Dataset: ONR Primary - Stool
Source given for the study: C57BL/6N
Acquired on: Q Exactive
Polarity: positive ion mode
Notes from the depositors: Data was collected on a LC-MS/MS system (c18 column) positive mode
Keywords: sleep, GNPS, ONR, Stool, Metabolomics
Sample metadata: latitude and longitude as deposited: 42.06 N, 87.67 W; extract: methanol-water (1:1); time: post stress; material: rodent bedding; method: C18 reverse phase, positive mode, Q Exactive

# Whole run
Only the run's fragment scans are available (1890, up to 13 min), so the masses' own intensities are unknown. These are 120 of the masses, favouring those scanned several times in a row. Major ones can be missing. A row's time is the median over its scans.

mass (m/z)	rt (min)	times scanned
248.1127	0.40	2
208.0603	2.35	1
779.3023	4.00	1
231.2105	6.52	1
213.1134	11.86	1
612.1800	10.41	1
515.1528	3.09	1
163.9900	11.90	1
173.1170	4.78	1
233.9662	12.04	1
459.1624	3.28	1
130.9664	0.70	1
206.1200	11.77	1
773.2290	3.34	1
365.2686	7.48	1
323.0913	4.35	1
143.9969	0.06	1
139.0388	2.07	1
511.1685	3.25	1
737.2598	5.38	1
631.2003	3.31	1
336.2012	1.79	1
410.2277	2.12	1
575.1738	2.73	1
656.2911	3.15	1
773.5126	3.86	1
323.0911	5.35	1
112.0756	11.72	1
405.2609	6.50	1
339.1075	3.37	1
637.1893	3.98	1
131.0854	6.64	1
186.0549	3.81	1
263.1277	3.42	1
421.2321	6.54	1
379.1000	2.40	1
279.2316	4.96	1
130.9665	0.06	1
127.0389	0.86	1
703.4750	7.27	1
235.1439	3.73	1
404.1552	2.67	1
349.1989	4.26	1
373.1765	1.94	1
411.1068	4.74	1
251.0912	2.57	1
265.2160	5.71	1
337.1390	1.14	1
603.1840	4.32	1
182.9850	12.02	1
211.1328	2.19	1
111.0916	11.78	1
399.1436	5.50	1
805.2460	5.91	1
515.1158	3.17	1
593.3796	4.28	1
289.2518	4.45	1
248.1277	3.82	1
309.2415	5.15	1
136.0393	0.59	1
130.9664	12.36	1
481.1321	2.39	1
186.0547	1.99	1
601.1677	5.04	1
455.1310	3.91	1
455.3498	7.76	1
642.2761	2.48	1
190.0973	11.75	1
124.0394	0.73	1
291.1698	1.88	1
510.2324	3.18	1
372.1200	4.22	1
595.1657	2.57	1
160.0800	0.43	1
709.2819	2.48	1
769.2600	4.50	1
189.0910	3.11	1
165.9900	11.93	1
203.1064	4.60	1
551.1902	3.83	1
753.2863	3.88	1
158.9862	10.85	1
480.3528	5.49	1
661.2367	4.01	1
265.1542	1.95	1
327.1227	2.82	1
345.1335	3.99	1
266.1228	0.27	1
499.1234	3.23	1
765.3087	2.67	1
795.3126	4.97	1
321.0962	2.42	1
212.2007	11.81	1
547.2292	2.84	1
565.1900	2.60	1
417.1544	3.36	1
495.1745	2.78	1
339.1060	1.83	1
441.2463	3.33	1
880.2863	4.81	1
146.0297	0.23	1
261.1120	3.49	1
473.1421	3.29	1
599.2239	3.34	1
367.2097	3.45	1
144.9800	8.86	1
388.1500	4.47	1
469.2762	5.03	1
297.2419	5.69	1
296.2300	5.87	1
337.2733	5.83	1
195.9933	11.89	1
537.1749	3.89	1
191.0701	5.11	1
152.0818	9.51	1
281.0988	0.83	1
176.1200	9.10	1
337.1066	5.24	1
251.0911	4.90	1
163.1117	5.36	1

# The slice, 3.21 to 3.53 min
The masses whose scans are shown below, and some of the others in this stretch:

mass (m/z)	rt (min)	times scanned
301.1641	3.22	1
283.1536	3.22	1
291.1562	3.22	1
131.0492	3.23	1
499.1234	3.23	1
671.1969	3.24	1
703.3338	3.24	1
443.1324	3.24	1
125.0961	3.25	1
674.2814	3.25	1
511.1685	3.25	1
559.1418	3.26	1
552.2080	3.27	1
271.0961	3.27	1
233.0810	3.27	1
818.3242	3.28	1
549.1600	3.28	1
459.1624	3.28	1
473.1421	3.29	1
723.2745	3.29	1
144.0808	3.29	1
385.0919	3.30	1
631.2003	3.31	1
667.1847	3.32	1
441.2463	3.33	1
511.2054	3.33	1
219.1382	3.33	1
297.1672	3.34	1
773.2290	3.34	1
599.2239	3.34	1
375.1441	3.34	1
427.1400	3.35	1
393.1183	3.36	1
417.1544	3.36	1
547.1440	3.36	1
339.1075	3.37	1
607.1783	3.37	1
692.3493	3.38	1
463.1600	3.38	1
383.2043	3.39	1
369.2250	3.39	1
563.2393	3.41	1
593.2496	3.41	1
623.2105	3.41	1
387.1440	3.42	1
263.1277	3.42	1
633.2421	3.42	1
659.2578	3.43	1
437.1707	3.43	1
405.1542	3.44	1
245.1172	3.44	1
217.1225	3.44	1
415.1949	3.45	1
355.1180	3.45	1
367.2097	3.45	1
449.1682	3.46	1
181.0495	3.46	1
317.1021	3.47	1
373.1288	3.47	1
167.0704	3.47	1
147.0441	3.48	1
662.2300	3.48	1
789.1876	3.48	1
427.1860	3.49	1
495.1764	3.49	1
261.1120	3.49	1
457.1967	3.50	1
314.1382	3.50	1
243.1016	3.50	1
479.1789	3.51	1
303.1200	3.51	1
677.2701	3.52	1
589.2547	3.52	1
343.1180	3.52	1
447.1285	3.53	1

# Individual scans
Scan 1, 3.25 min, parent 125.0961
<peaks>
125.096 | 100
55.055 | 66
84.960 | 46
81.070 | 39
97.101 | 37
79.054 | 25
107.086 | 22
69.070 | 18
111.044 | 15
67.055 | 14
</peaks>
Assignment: Ion C8H13O+, likely [M+H]+ of C8H12O; structure open.
Peaks:
  m/z 55.055 C4H7+ loss of C4H6O
  m/z 67.055 C5H7+ loss of C3H6O
  m/z 69.070 C5H9+ loss of C3H4O
  m/z 79.054 C6H7+ loss of C2H6O
  m/z 81.070 C6H9+ loss of C2H4O
  m/z 97.101 C7H13+ loss of CO
  m/z 107.086 C8H11+ loss of H2O
  m/z 125.096 C8H13O+ precursor

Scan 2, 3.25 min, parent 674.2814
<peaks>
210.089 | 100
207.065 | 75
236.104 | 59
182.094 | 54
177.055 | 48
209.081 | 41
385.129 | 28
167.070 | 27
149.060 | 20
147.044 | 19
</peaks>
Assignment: Tentative formulas, best first: C34H44NO13+ 0.22. Fragments with one fitting formula: 167.070 C9H11O3+.

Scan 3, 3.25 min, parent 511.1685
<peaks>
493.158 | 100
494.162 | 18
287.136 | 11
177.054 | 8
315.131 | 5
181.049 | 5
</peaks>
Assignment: Tentative formulas, best first: C24H28N2NaO9+ 0.88. If right, neutral C24H28N2O9, [M+Na]+. If C24H28N2NaO9+: assigned ions: 493.158 C24H26N2NaO8+, 315.131 C15H20N2NaO4+, 287.136 C14H20N2NaO3+, 181.049 C9H9O4+, 177.054 C10H9O3+. Losses from the precursor: H2O to 493.158.

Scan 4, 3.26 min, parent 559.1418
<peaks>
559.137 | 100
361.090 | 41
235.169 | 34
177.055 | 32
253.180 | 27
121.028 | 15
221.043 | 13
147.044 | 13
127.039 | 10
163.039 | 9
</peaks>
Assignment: Fragments with one fitting formula: 127.039 C6H7O3+.

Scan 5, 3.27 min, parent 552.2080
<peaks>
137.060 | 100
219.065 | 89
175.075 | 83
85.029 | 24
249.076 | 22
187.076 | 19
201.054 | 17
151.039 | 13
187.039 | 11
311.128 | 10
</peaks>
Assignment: [M+NH4]+ of C26H30O12; a weak lead is COc1cc(C2OC(=O)C3C(c4ccc(OC5OC(CO)C(O)C(O)C5O)c(OC)c4)OCC23)ccc1O or something close to it.
Peaks:
  m/z 85.029 C4H5O2+
  m/z 137.060 C8H9O2+
  m/z 151.039 C8H7O3+
  m/z 175.075 C11H11O2+
  m/z 187.039 C11H7O3+
  m/z 187.076 C12H11O2+
  m/z 201.054 C12H9O3+
  m/z 219.065 C12H11O4+
  m/z 249.076 C13H13O5+
  m/z 311.128 C19H19O4+
Possible structures for C26H30O12 [M+NH4]+ (probability):
  COc1cc(C2OC(=O)C3C(c4ccc(OC5OC(CO)C(O)C(O)C5O)c(OC)c4)OCC23)ccc1O, p=0.18
  COc1cc(C2OCC3C(c4ccc(OC5OC(CO)C(O)C(O)C5O)c(OC)c4)OC(=O)C23)ccc1O (in silico), p=0.03
  none of these, p=0.79

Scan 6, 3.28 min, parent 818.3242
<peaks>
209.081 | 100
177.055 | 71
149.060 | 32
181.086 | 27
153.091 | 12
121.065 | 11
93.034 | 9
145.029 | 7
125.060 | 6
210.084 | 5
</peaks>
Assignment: Fragments with one fitting formula: 153.091 C9H13O2+, 125.060 C7H9O2+, 121.065 C8H9O+, 93.034 C6H5O+.

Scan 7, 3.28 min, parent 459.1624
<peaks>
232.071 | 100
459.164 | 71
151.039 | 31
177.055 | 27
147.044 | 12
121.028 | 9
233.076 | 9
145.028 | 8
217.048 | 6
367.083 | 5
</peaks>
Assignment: Ion C22H28NaO9+, likely [M+Na]+ of C22H28O9; structure open. A better scan would help confirm this.
Peaks:
  m/z 121.028 C7H5O2+
  m/z 145.028 C9H5O2+
  m/z 147.044 C9H7O2+
  m/z 151.039 C8H7O3+
  m/z 177.055 C10H9O3+
  m/z 232.071 C11H13NaO4+•
  m/z 459.164 C22H28NaO9+ precursor
Possible structures for C22H28O9 [M+Na]+ (probability):
  COc1cc(C(O)C(CO)Oc2c(OC)cc(C=CCO)cc2OC)cc(OC)c1O, p=0.40
  none of these, p=0.60

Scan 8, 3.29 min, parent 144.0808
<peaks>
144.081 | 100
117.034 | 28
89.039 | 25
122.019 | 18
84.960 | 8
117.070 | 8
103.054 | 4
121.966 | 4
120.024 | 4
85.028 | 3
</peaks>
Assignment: Ion formula probably C10H10N+.

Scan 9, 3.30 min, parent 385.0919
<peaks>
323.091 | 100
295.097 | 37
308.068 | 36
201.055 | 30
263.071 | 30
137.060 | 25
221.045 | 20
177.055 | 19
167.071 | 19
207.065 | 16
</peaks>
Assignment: Ion C20H17O8+, likely [M+H]+ of C20H16O8; structure open.
Peaks:
  m/z 137.060 C8H9O2+
  m/z 167.071 C9H11O3+
  m/z 177.055 C10H9O3+
  m/z 201.055 C12H9O3+
  m/z 207.065 C11H11O4+
  m/z 221.045 C11H9O5+
  m/z 263.071 C17H11O3+
  m/z 295.097 C18H15O4+ loss of C2H2O4
  m/z 308.068 C18H12O5+•
  m/z 323.091 C19H15O5+ loss of CH2O3

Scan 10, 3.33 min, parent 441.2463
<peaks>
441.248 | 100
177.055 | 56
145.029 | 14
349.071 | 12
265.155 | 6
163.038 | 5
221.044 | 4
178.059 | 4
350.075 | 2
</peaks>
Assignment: Ion formula probably C21H38NaO8+. A better scan would help confirm this.
Peaks:
  m/z 145.029 C9H5O2+
  m/z 163.038 C9H7O3+
  m/z 177.055 C10H9O3+
  m/z 441.248 C21H38NaO8+ precursor

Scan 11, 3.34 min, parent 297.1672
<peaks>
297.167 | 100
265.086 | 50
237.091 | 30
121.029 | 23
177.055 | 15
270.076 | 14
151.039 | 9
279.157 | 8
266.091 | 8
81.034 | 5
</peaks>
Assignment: Losses from the precursor: H2O to 279.157. Fragments with one fitting formula: 81.034 C5H5O+.

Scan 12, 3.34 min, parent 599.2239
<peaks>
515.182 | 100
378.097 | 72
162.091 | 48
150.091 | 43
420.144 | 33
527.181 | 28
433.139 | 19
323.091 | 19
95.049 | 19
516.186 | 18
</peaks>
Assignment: Tentative formulas, best first: C30H35N2O11+ 0.12. Fragments with one fitting formula: 150.091 C9H12NO+, 95.049 C6H7O+.

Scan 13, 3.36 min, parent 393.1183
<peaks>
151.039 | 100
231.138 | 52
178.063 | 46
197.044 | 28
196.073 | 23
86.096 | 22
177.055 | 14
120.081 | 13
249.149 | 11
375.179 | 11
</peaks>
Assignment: Fragments with one fitting formula: 120.081 C8H10N+, 86.096 C5H12N+. Possible markers: 86.096 (leucine or isoleucine immonium).

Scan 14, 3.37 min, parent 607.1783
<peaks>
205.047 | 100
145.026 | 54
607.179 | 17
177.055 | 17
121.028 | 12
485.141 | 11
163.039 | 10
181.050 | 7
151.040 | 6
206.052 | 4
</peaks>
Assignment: [M+Na]+ of C30H32O12; a weak lead is benzoylpaeoniflorin, CC12CC3(O)OC(O1)C1(COC(=O)c4ccccc4)C3CC21OC1OC(COC(=O)c2ccccc2)C(O)C(O)C1O or something close to it.
Peaks:
  m/z 121.028 C7H5O2+
  m/z 145.026 C7H6NaO2+
  m/z 151.040 C8H7O3+
  m/z 163.039 C9H7O3+
  m/z 177.055 C10H9O3+
  m/z 181.050 C9H9O4+
  m/z 205.047 C9H10NaO4+
  m/z 485.141 C23H26NaO10+
  m/z 607.179 C30H32NaO12+ precursor
Possible structures for C30H32O12 [M+Na]+ (probability):
  benzoylpaeoniflorin, CC12CC3(O)OC(O1)C1(COC(=O)c4ccccc4)C3CC21OC1OC(COC(=O)c2ccccc2)C(O)C(O)C1O, p=0.22
  COC1OC2(C)CC(=O)C3CC2(OC2OC(OC(=O)c4ccccc4)C(O)C(O)C2O)C13COC(=O)c1ccccc1, p=0.13
  COC12CC3(C)OC(O1)C1(COC(=O)c4ccccc4)C2CC31OC1OC(OC(=O)c2ccccc2)C(O)C(O)C1O, p=0.10
  2'-O-Benzoylpaeoniflorin, CC12CC3(O)OC(O1)C1(COC(=O)c4ccccc4)C3CC21OC1OC(CO)C(O)C(O)C1OC(=O)c1ccccc1, p=0.06
  none of these, p=0.49

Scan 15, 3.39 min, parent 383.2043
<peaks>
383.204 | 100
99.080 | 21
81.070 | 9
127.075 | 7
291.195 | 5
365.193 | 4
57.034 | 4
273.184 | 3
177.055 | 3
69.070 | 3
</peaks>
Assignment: Ion formula probably C18H32NaO7+. A better scan would help confirm this.
Peaks:
  m/z 57.034 C3H5O+
  m/z 69.070 C5H9+
  m/z 81.070 C6H9+
  m/z 99.080 C6H11O+
  m/z 127.075 C7H11O2+
  m/z 177.055 C10H9O3+
  m/z 291.195 C18H27O3+
  m/z 365.193 C18H30NaO6+ loss of H2O
  m/z 383.204 C18H32NaO7+ precursor

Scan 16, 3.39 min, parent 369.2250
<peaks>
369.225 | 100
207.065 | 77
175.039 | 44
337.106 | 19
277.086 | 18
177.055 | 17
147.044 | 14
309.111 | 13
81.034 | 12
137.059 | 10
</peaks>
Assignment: Fragments with one fitting formula: 81.034 C5H5O+.

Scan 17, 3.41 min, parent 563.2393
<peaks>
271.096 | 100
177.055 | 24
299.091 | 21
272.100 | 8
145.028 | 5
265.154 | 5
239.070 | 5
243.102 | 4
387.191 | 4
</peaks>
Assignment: Ion C31H35N2O8+, likely [M+H]+ of C31H34N2O8; structure open. Class: Stilbenes.
Peaks:
  m/z 145.028 C9H5O2+
  m/z 177.055 C10H9O3+
  m/z 239.070 C15H11O3+
  m/z 243.102 C15H15O3+
  m/z 265.154 C14H21N2O3+
  m/z 271.096 C16H15O4+
  m/z 299.091 C17H15O5+
  m/z 387.191 C21H27N2O5+

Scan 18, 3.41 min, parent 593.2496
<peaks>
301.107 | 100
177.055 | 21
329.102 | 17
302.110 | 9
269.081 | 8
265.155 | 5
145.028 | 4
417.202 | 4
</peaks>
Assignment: Ion C32H37N2O9+, likely [M+H]+ of C32H36N2O9; structure open. Class: Stilbenes.
Peaks:
  m/z 145.028 C9H5O2+
  m/z 177.055 C10H9O3+
  m/z 265.155 C14H21N2O3+
  m/z 269.081 C16H13O4+
  m/z 301.107 C17H17O5+
  m/z 329.102 C18H17O6+
Possible structures for C32H36N2O9 [M+H]+ (probability):
  COc1cc(C=CC(=O)NCCCCNC(=O)C(=Cc2ccc(O)c(OC)c2)c2cc(OC)c(O)c(OC)c2)ccc1O (in silico), p=0.20
  none of these, p=0.80

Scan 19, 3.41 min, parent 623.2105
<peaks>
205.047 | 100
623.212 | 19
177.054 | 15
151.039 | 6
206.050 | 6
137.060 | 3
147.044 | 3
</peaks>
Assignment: Ion C31H36NaO12+, likely [M+Na]+ of C31H36O12; structure open.
Peaks:
  m/z 151.039 C8H7O3+
  m/z 177.054 C10H9O3+
  m/z 205.047 C9H10NaO4+
  m/z 623.212 C31H36NaO12+ precursor

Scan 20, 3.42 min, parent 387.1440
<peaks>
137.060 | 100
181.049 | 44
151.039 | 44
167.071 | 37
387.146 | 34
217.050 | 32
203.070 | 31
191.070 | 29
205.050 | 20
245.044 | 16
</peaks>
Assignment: Ion formula C21H23O7+; adduct and structure open.
Peaks:
  m/z 137.060 C8H9O2+
  m/z 151.039 C8H7O3+
  m/z 167.071 C9H11O3+
  m/z 181.049 C9H9O4+
  m/z 191.070 C11H11O3+
  m/z 203.070 C12H11O3+
  m/z 205.050 C11H9O4+
  m/z 217.050 C12H9O4+
  m/z 245.044 C13H9O5+
  m/z 387.146 C21H23O7+ precursor

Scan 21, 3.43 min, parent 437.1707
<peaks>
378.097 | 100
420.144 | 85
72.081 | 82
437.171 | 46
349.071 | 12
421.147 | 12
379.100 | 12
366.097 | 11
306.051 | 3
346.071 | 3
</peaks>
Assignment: Ion formula probably C24H25N2O6+.
Peaks:
  m/z 72.081 C4H10N+
  m/z 349.071 C20H13O6+ loss of C4H12N2
  m/z 366.097 C20H16NO6+ loss of C4H9N
  m/z 378.097 C21H16NO6+ loss of C3H9N
  m/z 420.144 C24H22NO6+ loss of NH3
  m/z 437.171 C24H25N2O6+ precursor

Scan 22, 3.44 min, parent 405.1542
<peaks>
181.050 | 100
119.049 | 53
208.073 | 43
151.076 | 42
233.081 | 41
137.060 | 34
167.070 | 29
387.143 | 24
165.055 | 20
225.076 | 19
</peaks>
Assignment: Ion C21H25O8+, likely [M+H]+ of C21H24O8; structure open.
Peaks:
  m/z 119.049 C8H7O+
  m/z 137.060 C8H9O2+
  m/z 151.076 C9H11O2+
  m/z 165.055 C9H9O3+
  m/z 167.070 C9H11O3+
  m/z 181.050 C9H9O4+
  m/z 208.073 C11H12O4+•
  m/z 225.076 C11H13O5+
  m/z 233.081 C13H13O4+
  m/z 387.143 C21H23O7+ loss of H2O
Possible structures for C21H24O8 [M+H]+ (probability):
  COc1cc(C=CCO)ccc1OC(CO)C(=O)c1cc(OC)c(O)c(OC)c1 (in silico), p=0.14
  none of these, p=0.86

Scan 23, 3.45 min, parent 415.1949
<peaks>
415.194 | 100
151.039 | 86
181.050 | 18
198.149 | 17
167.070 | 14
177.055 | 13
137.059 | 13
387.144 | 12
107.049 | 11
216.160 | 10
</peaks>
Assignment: Fragments with one fitting formula: 167.070 C9H11O3+, 107.049 C7H7O+.

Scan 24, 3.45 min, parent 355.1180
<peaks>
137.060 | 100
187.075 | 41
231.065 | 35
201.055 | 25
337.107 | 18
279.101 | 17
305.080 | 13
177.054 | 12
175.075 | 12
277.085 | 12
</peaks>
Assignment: Ion formula C20H19O6+; adduct and structure open.
Peaks:
  m/z 137.060 C8H9O2+
  m/z 175.075 C11H11O2+
  m/z 177.054 C10H9O3+
  m/z 187.075 C12H11O2+
  m/z 201.055 C12H9O3+
  m/z 231.065 C13H11O4+
  m/z 277.085 C18H13O3+ loss of C2H6O3
  m/z 279.101 C18H15O3+ loss of C2H4O3
  m/z 305.080 C19H13O4+
  m/z 337.107 C20H17O5+ loss of H2O

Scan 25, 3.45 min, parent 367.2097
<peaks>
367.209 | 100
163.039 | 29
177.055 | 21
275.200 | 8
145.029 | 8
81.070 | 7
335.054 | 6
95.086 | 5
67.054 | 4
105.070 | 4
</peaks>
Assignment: Tentative formulas, best first: C18H32NaO6+ 0.18. Fragments with one fitting formula: 105.070 C8H9+, 95.086 C7H11+, 81.070 C6H9+, 67.054 C5H7+.

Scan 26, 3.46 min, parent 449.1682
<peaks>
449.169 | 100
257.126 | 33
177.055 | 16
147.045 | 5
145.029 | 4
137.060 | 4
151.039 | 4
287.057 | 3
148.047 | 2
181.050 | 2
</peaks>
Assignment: Ion C23H26N2NaO6+, likely [M+Na]+ of C23H26N2O6; structure open. This ion alone may not settle the call.
Peaks:
  m/z 137.060 C8H9O2+
  m/z 145.029 C9H5O2+
  m/z 147.045 C9H7O2+
  m/z 151.039 C8H7O3+
  m/z 177.055 C10H9O3+
  m/z 181.050 C9H9O4+
  m/z 257.126 C13H18N2NaO2+
  m/z 449.169 C23H26N2NaO6+ precursor

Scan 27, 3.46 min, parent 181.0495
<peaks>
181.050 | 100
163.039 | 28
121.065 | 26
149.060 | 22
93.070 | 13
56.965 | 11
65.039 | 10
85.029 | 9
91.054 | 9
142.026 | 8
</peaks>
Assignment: Ion formula C9H9O4+; adduct and structure open.
Peaks:
  m/z 65.039 C5H5+
  m/z 85.029 C4H5O2+ loss of C5H4O2
  m/z 91.054 C7H7+ loss of C2H2O4
  m/z 93.070 C7H9+ loss of C2O4
  m/z 142.026 C6H6O4+•
  m/z 163.039 C9H7O3+ loss of H2O
  m/z 181.050 C9H9O4+ precursor

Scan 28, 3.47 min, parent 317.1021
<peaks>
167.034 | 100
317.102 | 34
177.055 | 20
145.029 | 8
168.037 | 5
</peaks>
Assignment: Level 3: related to the [M+H]+ ion of 5-hydroxy-7-methoxy-2-phenyl-2,3-dihydrochromen-4-one, COc1cc(O)c2c(c1)OC(c1ccccc1)CC2=O, with +CH2O2 (+46.0055 Da). Formula C17H16O6, [M+H]+. The scaffold is a hypothesis.
Peaks:
  m/z 167.034 C8H7O4+
  m/z 177.055 C10H9O3+
  m/z 317.102 C17H17O6+ precursor

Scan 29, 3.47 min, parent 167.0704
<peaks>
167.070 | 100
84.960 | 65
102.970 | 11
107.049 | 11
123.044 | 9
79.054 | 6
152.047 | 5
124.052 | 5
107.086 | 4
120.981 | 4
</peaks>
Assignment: Ion formula C9H11O3+; adduct and structure open. Possibly formed in the source.

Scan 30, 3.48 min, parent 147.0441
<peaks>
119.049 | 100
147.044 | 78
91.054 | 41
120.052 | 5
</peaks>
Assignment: Ion formula C9H7O2+; adduct and structure open. Possibly formed in the source.
Peaks:
  m/z 91.054 C7H7+ loss of C2O2
  m/z 119.049 C8H7O+ loss of CO
  m/z 147.044 C9H7O2+ precursor

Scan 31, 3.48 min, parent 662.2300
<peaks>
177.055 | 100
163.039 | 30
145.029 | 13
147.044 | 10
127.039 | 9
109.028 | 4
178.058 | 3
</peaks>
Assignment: Ion C28H40NO17+, likely [M+NH4]+ of C28H36O17; structure open.
Peaks:
  m/z 127.039 C6H7O3+
  m/z 145.029 C9H5O2+
  m/z 147.044 C9H7O2+
  m/z 163.039 C9H7O3+
  m/z 177.055 C10H9O3+

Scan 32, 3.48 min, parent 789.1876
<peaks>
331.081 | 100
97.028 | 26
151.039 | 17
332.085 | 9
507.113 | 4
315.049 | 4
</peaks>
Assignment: Ion C36H37O20+, likely [M+H]+ of C36H36O20; structure open.
Peaks:
  m/z 97.028 C5H5O2+
  m/z 151.039 C8H7O3+
  m/z 331.081 C17H15O7+

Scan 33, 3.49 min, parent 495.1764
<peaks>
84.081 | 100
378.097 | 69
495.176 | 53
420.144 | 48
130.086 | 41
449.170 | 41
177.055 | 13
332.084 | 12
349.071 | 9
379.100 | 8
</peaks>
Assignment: Losses from the precursor: CH2O2 to 449.170, C2H5NO2 to 420.144. Fragments with one fitting formula: 130.086 C6H12NO2+, 84.081 C5H10N+. Possible markers: 84.081 (lysine or pipecolate immonium).

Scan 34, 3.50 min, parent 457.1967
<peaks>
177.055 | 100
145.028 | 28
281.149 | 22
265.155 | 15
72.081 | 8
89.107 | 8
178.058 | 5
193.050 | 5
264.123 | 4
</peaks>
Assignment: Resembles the [M+H]+ spectrum of Diferuloyl putrescine (COc1cc(C=CC(=O)NCCCCNC(=O)C=Cc2ccc(O)c(OC)c2)ccc1O, m/z 441.2020); the precursor differs by +O. Ion C24H29N2O7+, neutral C24H28N2O7. The link is tentative.
Peaks:
  m/z 145.028 C9H5O2+
  m/z 177.055 C10H9O3+
  m/z 193.050 C10H9O4+
  m/z 264.123 C14H18NO4+
  m/z 265.155 C14H21N2O3+
  m/z 281.149 C14H21N2O4+

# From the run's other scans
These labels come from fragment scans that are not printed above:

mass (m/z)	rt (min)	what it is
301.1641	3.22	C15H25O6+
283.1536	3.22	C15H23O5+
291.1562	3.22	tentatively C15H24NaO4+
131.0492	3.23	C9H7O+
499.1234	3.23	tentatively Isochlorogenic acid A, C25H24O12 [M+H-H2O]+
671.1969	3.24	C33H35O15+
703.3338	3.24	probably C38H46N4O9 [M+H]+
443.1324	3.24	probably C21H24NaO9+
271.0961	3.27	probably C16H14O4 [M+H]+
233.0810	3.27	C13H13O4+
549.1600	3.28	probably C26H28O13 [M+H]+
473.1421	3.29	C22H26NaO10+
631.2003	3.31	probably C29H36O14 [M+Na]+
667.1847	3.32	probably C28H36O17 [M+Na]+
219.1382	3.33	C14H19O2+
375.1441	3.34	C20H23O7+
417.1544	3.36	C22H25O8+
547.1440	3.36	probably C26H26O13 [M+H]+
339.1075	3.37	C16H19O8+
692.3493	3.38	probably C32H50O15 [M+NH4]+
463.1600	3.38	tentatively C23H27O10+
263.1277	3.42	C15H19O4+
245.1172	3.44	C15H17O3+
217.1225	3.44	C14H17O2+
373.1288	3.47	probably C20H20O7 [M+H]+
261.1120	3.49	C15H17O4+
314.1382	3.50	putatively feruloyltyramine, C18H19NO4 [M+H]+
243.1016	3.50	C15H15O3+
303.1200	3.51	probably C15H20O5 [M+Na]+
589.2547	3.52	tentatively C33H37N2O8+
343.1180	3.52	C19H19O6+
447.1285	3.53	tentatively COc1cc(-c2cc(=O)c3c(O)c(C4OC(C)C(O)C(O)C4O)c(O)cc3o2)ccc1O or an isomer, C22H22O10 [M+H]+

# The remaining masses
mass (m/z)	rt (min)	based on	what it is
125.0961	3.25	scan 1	probably C8H12O [M+H]+
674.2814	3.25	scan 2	unlabelled
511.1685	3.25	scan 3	unlabelled
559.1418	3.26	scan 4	unlabelled
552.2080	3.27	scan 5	tentatively COc1cc(C2OC(=O)C3C(c4ccc(OC5OC(CO)C(O)C(O)C5O)c(OC)c4)OCC23)ccc1O or an isomer, C26H30O12 [M+NH4]+
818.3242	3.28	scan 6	unlabelled
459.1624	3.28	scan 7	probably C22H28O9 [M+Na]+
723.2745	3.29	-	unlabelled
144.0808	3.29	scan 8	tentatively C10H10N+
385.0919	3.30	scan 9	probably C20H16O8 [M+H]+
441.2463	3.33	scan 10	tentatively C21H38NaO8+
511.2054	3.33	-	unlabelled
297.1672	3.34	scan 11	unlabelled
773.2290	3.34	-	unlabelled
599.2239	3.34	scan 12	unlabelled
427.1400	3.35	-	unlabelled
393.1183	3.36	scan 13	unlabelled
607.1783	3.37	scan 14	tentatively benzoylpaeoniflorin or an isomer, C30H32O12 [M+Na]+
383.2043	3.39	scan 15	tentatively C18H32NaO7+
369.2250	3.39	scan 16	unlabelled
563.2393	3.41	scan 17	probably C31H34N2O8 [M+H]+
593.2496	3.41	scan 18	probably C32H36N2O9 [M+H]+
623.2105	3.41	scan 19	probably C31H36O12 [M+Na]+
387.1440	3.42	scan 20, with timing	probably [M+H-H2O]+ of the molecule that gives 405.1542 (C21H24O8)
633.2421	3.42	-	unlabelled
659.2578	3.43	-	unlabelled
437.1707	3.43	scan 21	tentatively C24H25N2O6+
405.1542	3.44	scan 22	probably C21H24O8 [M+H]+
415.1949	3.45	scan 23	unlabelled
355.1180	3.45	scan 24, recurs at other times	C20H19O6+ (perhaps background, or a peak's tail)
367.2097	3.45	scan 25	unlabelled
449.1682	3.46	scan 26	probably C23H26N2O6 [M+Na]+
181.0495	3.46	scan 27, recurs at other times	C9H9O4+ (perhaps background, or a peak's tail)
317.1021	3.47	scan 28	probably C17H16O6 [M+H]+
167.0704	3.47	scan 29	probably C9H11O3+
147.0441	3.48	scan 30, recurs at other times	C9H7O2+ (perhaps background, or a peak's tail)
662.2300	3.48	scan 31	probably C28H36O17 [M+NH4]+
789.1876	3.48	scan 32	probably C36H36O20 [M+H]+
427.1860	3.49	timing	probably [M+H]+ of the molecule that gives 449.1682 (C23H26N2O6)
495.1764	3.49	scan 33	unlabelled
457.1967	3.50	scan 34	probably C24H28N2O7 [M+H]+
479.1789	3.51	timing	probably [M+Na]+ of the molecule that gives 457.1967 (C24H28N2O7)
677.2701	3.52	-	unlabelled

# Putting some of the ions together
- At 3.44 min, 2 masses probably come from one molecule, C21H24O8: 405.1542 [M+H]+ and 387.1440 [M+H-H2O]+.
- At 3.46 min, 2 masses probably come from one molecule, C23H26N2O6: 449.1682 [M+Na]+ and 427.1860 [M+H]+.
- At 3.50 min, 2 masses probably come from one molecule, C24H28N2O7: 457.1967 [M+H]+ and 479.1789 [M+Na]+.